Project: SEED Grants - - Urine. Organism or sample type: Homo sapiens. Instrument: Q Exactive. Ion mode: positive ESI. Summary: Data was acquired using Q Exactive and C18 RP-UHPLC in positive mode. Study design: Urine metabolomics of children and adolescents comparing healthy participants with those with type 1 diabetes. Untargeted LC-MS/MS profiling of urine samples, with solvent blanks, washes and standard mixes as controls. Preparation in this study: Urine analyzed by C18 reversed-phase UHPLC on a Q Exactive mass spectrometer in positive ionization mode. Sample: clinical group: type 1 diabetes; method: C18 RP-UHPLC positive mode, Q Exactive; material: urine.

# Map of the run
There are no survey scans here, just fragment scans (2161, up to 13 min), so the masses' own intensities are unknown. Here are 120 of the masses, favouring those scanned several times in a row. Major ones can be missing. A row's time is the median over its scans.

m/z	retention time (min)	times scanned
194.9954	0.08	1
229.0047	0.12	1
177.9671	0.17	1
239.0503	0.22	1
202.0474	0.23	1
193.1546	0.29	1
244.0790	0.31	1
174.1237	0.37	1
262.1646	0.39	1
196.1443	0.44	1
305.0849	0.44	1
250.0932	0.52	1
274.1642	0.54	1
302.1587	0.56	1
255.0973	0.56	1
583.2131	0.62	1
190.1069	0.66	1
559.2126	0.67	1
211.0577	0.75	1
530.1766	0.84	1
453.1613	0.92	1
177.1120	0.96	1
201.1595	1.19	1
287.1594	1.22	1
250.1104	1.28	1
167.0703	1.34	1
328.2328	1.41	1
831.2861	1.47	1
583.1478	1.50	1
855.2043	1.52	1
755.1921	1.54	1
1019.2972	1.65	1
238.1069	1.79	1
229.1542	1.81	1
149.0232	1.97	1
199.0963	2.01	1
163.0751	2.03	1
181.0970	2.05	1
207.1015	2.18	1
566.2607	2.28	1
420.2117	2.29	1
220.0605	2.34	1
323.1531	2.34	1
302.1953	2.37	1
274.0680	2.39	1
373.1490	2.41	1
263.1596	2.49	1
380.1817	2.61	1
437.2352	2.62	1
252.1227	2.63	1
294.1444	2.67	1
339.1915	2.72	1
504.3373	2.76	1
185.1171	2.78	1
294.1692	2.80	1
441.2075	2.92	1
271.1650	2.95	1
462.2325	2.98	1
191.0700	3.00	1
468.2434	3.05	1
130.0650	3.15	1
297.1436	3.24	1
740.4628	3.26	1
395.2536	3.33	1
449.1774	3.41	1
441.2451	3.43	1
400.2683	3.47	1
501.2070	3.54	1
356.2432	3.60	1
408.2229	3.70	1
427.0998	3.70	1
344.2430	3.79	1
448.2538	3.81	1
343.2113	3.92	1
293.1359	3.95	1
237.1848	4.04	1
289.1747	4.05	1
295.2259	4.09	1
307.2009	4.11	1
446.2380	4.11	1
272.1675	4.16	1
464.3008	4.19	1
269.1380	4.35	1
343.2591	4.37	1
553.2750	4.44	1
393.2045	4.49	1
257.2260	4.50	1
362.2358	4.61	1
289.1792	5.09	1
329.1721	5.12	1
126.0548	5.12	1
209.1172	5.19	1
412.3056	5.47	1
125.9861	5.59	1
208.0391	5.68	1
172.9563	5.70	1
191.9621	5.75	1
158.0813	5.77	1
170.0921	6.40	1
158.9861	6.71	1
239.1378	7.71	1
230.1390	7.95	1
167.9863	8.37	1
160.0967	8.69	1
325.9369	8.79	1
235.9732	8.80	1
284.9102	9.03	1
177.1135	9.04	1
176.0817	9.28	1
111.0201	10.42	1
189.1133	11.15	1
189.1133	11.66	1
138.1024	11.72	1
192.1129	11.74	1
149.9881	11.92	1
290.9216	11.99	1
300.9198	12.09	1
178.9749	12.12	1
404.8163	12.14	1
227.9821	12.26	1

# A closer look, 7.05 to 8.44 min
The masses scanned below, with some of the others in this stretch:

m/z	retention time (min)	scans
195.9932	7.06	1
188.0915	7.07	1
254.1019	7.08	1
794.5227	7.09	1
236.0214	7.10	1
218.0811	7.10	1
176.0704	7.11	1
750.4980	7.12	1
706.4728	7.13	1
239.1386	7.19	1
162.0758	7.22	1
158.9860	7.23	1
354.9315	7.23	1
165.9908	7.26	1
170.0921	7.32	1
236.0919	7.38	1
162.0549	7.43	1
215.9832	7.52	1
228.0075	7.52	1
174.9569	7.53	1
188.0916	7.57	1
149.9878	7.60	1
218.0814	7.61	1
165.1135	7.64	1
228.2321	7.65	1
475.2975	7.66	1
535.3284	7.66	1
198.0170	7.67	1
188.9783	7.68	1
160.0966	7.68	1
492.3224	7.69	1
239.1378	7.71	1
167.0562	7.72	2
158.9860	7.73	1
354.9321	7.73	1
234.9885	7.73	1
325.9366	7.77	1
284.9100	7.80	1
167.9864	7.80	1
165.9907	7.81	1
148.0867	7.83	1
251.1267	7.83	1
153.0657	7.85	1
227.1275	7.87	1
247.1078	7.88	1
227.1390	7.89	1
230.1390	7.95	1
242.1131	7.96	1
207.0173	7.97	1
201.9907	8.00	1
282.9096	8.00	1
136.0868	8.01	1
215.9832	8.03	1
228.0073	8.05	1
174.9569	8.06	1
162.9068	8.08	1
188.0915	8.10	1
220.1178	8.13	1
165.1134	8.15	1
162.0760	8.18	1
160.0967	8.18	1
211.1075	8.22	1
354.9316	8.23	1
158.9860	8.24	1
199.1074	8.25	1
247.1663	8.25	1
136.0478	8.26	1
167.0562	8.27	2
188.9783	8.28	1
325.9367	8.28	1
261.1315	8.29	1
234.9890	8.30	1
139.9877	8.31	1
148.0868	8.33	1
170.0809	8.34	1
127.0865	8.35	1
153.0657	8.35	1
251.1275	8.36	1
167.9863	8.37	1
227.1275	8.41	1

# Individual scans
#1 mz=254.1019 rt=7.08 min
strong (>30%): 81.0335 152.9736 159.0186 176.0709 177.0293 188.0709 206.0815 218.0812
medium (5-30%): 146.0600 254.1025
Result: Reads as calcium adduct ion (CaC6H20N3O5+). Estimated probability 0.61.

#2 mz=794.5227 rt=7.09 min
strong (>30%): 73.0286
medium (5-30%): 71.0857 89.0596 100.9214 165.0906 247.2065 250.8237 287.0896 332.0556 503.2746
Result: Ion C40H76NO14+, likely [M+NH4]+ of C40H72O14; structure open. Estimated probability 0.78.
Structure candidates for C40H72O14 [M+NH4]+, most likely first: CCCCCCCCCc1ccc(OCCOCCOCCOCCOCCOCCOCCOCCOCCOCCOCCOCC(=O)OC)cc1 12% | CCCCCCCCCc1ccc(OCCOCCOCCOCCOCCOCCOCCOCCOCCOCCOCCOCCC(=O)O)cc1 10% | CCCCCCCCCc1ccc(OCCOCCOCCOCCOCCOCCOCCOCCOCCOCCOCCOCCOC=O)cc1 (in silico) 6% | other 72%

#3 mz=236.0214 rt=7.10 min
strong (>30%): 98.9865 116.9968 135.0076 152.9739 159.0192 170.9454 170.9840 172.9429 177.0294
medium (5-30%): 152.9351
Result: Likely inorganic or metal-containing ion. Estimated probability 0.80.

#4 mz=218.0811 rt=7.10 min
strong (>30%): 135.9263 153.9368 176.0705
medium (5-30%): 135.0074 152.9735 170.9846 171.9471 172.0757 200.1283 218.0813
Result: Best ion formula, uncertain: C12H12NO3+. The call may need more than this one scan. Much of the strong signal is not assigned to this ion.

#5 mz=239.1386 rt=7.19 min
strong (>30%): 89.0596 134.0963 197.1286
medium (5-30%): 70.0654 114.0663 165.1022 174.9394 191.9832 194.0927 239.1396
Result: Best ion formula, uncertain: C12H19N2O3+. Estimated probability 0.70.

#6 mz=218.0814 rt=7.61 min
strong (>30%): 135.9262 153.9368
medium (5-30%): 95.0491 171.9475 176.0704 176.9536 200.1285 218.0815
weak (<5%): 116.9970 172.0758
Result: Best ion formula, uncertain: C12H12NO3+. The call may need more than this one scan. Much of the strong signal is not assigned to this ion.

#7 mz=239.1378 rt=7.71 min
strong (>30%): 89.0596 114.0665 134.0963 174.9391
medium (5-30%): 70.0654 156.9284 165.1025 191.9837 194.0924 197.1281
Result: Mass differences fit C2H2O to 197.1281. Fragments with one fitting formula: 165.1025 C9H13N2O+, 134.0963 C9H12N+, 89.0596 C4H9O2+, 70.0654 C4H8N+.

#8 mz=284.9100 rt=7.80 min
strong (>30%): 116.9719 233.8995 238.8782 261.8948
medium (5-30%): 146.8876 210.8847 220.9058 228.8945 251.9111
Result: Likely inorganic or metal-containing ion. Estimated probability 0.80.

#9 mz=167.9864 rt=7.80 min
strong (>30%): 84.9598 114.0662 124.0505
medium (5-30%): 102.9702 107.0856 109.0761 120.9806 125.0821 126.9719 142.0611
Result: Likely inorganic or metal-containing ion. A better scan would help confirm this. Estimated probability 0.78.

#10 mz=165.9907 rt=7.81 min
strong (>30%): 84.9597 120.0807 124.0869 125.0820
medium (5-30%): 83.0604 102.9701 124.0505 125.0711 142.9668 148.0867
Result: Unassigned.

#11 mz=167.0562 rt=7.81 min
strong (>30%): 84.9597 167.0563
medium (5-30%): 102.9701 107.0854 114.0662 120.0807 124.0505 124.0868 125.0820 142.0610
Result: Ion C6H7N4O2+, likely [M+H]+ of C6H6N4O2; structure open.

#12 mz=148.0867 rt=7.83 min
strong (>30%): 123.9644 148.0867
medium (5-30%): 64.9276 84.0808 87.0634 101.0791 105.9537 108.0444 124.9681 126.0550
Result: Best ion formula, uncertain: C8H10N3+. Another ion of the same compound would help confirm this. Much of the strong signal is not assigned to this ion.

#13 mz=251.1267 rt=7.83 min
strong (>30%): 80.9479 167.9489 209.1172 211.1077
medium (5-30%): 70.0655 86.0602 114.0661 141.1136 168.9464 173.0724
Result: Mass differences fit C2H2O to 209.1172. Fragments with one fitting formula: 141.1136 C6H13N4+, 114.0661 C4H8N3O+, 86.0602 C4H8NO+, 70.0655 C4H8N+.

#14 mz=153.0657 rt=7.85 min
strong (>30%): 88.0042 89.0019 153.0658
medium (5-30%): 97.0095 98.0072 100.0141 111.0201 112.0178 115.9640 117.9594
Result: Best ion formula, uncertain: C7H9N2O2+.

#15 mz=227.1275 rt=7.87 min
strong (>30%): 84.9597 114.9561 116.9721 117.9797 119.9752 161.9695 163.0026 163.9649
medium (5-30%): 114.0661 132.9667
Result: Unassigned.

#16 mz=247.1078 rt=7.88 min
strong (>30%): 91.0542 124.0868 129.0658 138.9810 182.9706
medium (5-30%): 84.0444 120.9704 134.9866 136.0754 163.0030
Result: The ion is C13H15N2O3+.

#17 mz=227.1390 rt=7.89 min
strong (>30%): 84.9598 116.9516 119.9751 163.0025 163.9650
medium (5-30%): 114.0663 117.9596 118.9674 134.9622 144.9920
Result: Best ion formula, uncertain: C11H19N2O3+. The call may need more than this one scan. Much of the strong signal is not assigned to this ion.

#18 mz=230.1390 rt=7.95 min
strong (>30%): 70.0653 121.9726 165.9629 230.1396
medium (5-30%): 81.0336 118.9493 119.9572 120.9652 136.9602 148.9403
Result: Fragments with one fitting formula: 81.0336 C5H5O+, 70.0653 C4H8N+.

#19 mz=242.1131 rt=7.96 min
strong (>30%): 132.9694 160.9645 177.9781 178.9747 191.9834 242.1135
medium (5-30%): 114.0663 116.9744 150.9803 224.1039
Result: Likely inorganic or metal-containing ion. Estimated probability 0.80.

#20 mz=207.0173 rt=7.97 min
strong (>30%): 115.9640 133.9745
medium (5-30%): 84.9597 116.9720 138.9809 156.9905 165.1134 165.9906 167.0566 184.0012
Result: Likely inorganic or metal-containing ion. Estimated probability 0.80.

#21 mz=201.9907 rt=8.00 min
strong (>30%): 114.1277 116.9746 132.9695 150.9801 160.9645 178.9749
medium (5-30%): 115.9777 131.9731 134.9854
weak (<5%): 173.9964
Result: Likely inorganic or metal-containing ion. Estimated probability 0.80.

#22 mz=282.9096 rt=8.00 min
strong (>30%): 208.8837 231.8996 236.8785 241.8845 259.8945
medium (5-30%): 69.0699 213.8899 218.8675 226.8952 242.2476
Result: Likely inorganic or metal-containing ion. Estimated probability 0.80.

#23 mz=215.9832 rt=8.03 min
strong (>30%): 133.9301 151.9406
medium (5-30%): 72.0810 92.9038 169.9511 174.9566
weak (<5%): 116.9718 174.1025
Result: Likely inorganic or metal-containing ion. Estimated probability 0.80.

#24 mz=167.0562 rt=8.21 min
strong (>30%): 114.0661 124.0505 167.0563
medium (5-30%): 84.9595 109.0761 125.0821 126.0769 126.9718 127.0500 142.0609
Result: Ion C6H7N4O2+, likely [M+H]+ of C6H6N4O2; structure open.

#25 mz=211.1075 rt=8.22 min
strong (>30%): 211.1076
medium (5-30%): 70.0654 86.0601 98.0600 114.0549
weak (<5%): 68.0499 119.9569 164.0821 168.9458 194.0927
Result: Tentatively Cyclic-Pro-hyp, O=C1C2CC(O)CN2C(=O)C2CCCN12 or a related isomer (C10H14N2O3, [M+H]+). Estimated probability 0.61.

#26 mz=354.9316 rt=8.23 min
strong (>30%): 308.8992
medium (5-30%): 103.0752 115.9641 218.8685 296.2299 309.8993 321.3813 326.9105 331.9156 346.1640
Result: Likely inorganic or metal-containing ion. Estimated probability 0.80.

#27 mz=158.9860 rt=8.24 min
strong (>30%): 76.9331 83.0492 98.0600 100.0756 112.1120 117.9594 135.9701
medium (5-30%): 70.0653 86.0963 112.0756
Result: No confident match or formula.

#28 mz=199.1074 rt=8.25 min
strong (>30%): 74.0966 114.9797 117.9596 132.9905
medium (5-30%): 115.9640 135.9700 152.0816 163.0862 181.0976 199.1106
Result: Best ion formula, uncertain: C9H15N2O3+. Another ion of the same compound would help confirm this. Much of the strong signal is not assigned to this ion.

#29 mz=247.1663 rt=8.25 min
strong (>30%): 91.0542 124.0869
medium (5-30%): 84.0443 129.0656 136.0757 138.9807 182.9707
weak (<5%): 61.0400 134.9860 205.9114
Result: Ion C12H19N6+, likely [2M+H]+ of C6H9N3; structure open. Another ion of the same compound would help confirm this. Estimated probability 0.80.

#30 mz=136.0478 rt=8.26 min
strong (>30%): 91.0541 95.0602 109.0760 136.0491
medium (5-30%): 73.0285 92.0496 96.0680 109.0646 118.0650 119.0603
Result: Fragments with one fitting formula: 73.0285 C3H5O2+.

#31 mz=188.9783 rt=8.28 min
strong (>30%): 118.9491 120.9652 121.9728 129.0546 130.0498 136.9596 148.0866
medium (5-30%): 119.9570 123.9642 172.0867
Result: Likely inorganic or metal-containing ion. A better scan would help confirm this. Estimated probability 0.78.

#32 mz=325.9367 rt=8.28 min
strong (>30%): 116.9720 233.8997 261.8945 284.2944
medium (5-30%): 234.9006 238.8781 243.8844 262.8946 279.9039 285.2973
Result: Likely inorganic or metal-containing ion. Estimated probability 0.80.

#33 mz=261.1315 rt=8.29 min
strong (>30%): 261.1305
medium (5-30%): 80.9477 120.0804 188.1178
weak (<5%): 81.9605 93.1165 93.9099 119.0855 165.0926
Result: Fragments with one fitting formula: 120.0804 C8H10N+, 119.0855 C9H11+.

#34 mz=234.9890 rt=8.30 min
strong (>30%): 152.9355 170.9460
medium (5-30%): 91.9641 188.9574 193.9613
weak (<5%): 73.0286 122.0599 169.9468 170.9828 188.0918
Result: Likely inorganic or metal-containing ion. Estimated probability 0.80.

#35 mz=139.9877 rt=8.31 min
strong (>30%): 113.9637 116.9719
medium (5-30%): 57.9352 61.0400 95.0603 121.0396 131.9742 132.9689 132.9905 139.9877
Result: Likely inorganic or metal-containing ion. Estimated probability 0.80.

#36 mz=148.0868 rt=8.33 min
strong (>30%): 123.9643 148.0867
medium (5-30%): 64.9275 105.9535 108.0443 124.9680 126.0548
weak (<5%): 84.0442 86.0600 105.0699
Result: Best ion formula, uncertain: C8H10N3+. Another ion of the same compound would help confirm this. Much of the strong signal is not assigned to this ion.

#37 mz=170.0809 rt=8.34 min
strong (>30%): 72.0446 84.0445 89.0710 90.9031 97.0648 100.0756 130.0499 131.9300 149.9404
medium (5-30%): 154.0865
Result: The ion is C8H12NO3+. A better scan would help confirm this. Estimated probability 0.98.

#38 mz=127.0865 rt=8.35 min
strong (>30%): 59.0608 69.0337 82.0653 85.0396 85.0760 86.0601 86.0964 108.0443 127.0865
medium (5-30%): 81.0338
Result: Fragments: 86.0601 C4H8NO+, 85.0760 C4H9N2+, 82.0653 C5H8N+, 59.0608 C2H7N2+. The ion is C6H11N2O+. Estimated probability 0.99.

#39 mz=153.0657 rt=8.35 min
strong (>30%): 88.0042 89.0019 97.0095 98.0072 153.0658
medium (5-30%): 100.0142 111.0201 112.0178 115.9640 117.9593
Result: Best ion formula, uncertain: C7H9N2O2+.

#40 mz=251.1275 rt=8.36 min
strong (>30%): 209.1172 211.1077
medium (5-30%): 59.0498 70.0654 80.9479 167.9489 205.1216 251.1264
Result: Mass differences fit C2H2O to 209.1172. Fragments with one fitting formula: 70.0654 C4H8N+.

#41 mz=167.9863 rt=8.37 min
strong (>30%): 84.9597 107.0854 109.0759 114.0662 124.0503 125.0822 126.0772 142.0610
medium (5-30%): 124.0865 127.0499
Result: No confident match or formula.

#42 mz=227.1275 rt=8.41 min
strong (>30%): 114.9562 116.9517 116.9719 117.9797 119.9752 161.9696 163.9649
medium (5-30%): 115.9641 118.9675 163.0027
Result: Best ion formula, uncertain: C12H19O4+. The call may need more than this one scan. Much of the strong signal is not assigned to this ion.

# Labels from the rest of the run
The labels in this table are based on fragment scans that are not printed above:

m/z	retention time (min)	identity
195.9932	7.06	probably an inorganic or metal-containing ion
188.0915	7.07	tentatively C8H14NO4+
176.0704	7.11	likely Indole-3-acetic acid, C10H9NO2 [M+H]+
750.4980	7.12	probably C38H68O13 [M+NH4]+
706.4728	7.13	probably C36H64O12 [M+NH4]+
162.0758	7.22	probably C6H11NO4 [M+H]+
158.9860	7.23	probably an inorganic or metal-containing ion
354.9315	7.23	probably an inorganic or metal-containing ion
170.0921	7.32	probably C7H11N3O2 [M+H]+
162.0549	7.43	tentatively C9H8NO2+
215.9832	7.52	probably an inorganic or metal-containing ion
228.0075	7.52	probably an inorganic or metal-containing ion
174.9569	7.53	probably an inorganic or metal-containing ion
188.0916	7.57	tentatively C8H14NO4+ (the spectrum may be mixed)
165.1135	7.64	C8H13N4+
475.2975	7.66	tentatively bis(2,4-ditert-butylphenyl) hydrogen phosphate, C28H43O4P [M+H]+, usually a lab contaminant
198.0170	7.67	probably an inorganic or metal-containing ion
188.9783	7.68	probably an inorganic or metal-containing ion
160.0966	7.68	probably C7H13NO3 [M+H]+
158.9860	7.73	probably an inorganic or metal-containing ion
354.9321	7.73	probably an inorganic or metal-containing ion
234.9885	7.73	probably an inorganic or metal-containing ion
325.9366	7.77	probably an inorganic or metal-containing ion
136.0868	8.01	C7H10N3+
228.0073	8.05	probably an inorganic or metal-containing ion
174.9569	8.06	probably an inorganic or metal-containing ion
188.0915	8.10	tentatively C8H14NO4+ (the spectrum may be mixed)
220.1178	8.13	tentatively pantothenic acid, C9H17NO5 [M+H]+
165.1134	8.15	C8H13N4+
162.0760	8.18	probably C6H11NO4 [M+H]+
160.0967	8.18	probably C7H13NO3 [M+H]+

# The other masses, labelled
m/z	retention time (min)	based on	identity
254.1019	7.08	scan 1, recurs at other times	probably a calcium adduct ion (perhaps background, or a peak's tail)
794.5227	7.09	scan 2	probably C40H72O14 [M+NH4]+
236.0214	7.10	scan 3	probably an inorganic or metal-containing ion
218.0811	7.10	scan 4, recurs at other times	tentatively C12H12NO3+ (the spectrum may be mixed) (perhaps background, or a peak's tail)
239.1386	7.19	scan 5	tentatively C12H19N2O3+
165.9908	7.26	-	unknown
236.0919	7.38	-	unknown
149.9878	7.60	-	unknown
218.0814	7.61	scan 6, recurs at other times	tentatively C12H12NO3+ (the spectrum may be mixed) (perhaps background, or a peak's tail)
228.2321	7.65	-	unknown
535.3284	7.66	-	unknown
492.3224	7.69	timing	probably [M+NH4]+ of the molecule that gives 475.2975 (C28H43O4P), usually a lab contaminant
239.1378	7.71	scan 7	unknown
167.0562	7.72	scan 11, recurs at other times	probably C6H6N4O2 [M+H]+ (perhaps background, or a peak's tail)
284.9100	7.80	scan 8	probably an inorganic or metal-containing ion
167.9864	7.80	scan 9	probably an inorganic or metal-containing ion
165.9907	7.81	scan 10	unknown
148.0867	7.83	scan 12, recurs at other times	tentatively C8H10N3+ (the spectrum may be mixed) (perhaps background, or a peak's tail)
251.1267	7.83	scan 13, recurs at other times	unknown (perhaps background, or a peak's tail)
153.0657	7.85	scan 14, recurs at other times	tentatively C7H9N2O2+ (perhaps background, or a peak's tail)
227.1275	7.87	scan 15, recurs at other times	unknown (perhaps background, or a peak's tail)
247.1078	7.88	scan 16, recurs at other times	probably C13H15N2O3+ (perhaps background, or a peak's tail)
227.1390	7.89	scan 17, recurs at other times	tentatively C11H19N2O3+ (the spectrum may be mixed) (perhaps background, or a peak's tail)
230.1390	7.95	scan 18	unknown
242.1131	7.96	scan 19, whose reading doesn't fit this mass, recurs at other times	unknown (perhaps background, or a peak's tail)
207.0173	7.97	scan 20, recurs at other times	probably an inorganic or metal-containing ion (perhaps background, or a peak's tail)
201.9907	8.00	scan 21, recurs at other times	probably an inorganic or metal-containing ion (perhaps background, or a peak's tail)
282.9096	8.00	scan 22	probably an inorganic or metal-containing ion
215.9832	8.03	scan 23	probably an inorganic or metal-containing ion
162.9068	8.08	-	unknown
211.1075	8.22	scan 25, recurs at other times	tentatively Cyclic-Pro-hyp or an isomer, C10H14N2O3 [M+H]+ (perhaps background, or a peak's tail)
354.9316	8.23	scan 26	probably an inorganic or metal-containing ion
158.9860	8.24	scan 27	unknown
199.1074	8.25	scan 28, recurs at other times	tentatively C9H15N2O3+ (the spectrum may be mixed) (perhaps background, or a peak's tail)
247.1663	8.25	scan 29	probably C6H9N3 [2M+H]+
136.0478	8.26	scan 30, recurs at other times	unknown (perhaps background, or a peak's tail)
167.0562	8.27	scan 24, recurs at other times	probably C6H6N4O2 [M+H]+ (perhaps background, or a peak's tail)
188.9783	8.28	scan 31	probably an inorganic or metal-containing ion
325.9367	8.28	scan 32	probably an inorganic or metal-containing ion
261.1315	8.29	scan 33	unknown
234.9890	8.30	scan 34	probably an inorganic or metal-containing ion
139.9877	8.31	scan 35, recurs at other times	probably an inorganic or metal-containing ion (perhaps background, or a peak's tail)
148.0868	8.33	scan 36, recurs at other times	tentatively C8H10N3+ (the spectrum may be mixed) (perhaps background, or a peak's tail)
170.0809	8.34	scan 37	probably C8H12NO3+
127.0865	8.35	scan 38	C6H11N2O+
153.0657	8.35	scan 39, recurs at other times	tentatively C7H9N2O2+ (perhaps background, or a peak's tail)
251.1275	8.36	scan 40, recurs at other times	unknown (perhaps background, or a peak's tail)
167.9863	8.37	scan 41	unknown
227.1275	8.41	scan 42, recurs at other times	tentatively C12H19O4+ (the spectrum may be mixed) (perhaps background, or a peak's tail)

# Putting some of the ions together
- At 7.66 min, 2 masses probably come from one molecule, tentatively bis(2,4-ditert-butylphenyl) hydrogen phosphate (C28H43O4P), usually a lab contaminant: 475.2975 [M+H]+ and 492.3224 [M+NH4]+.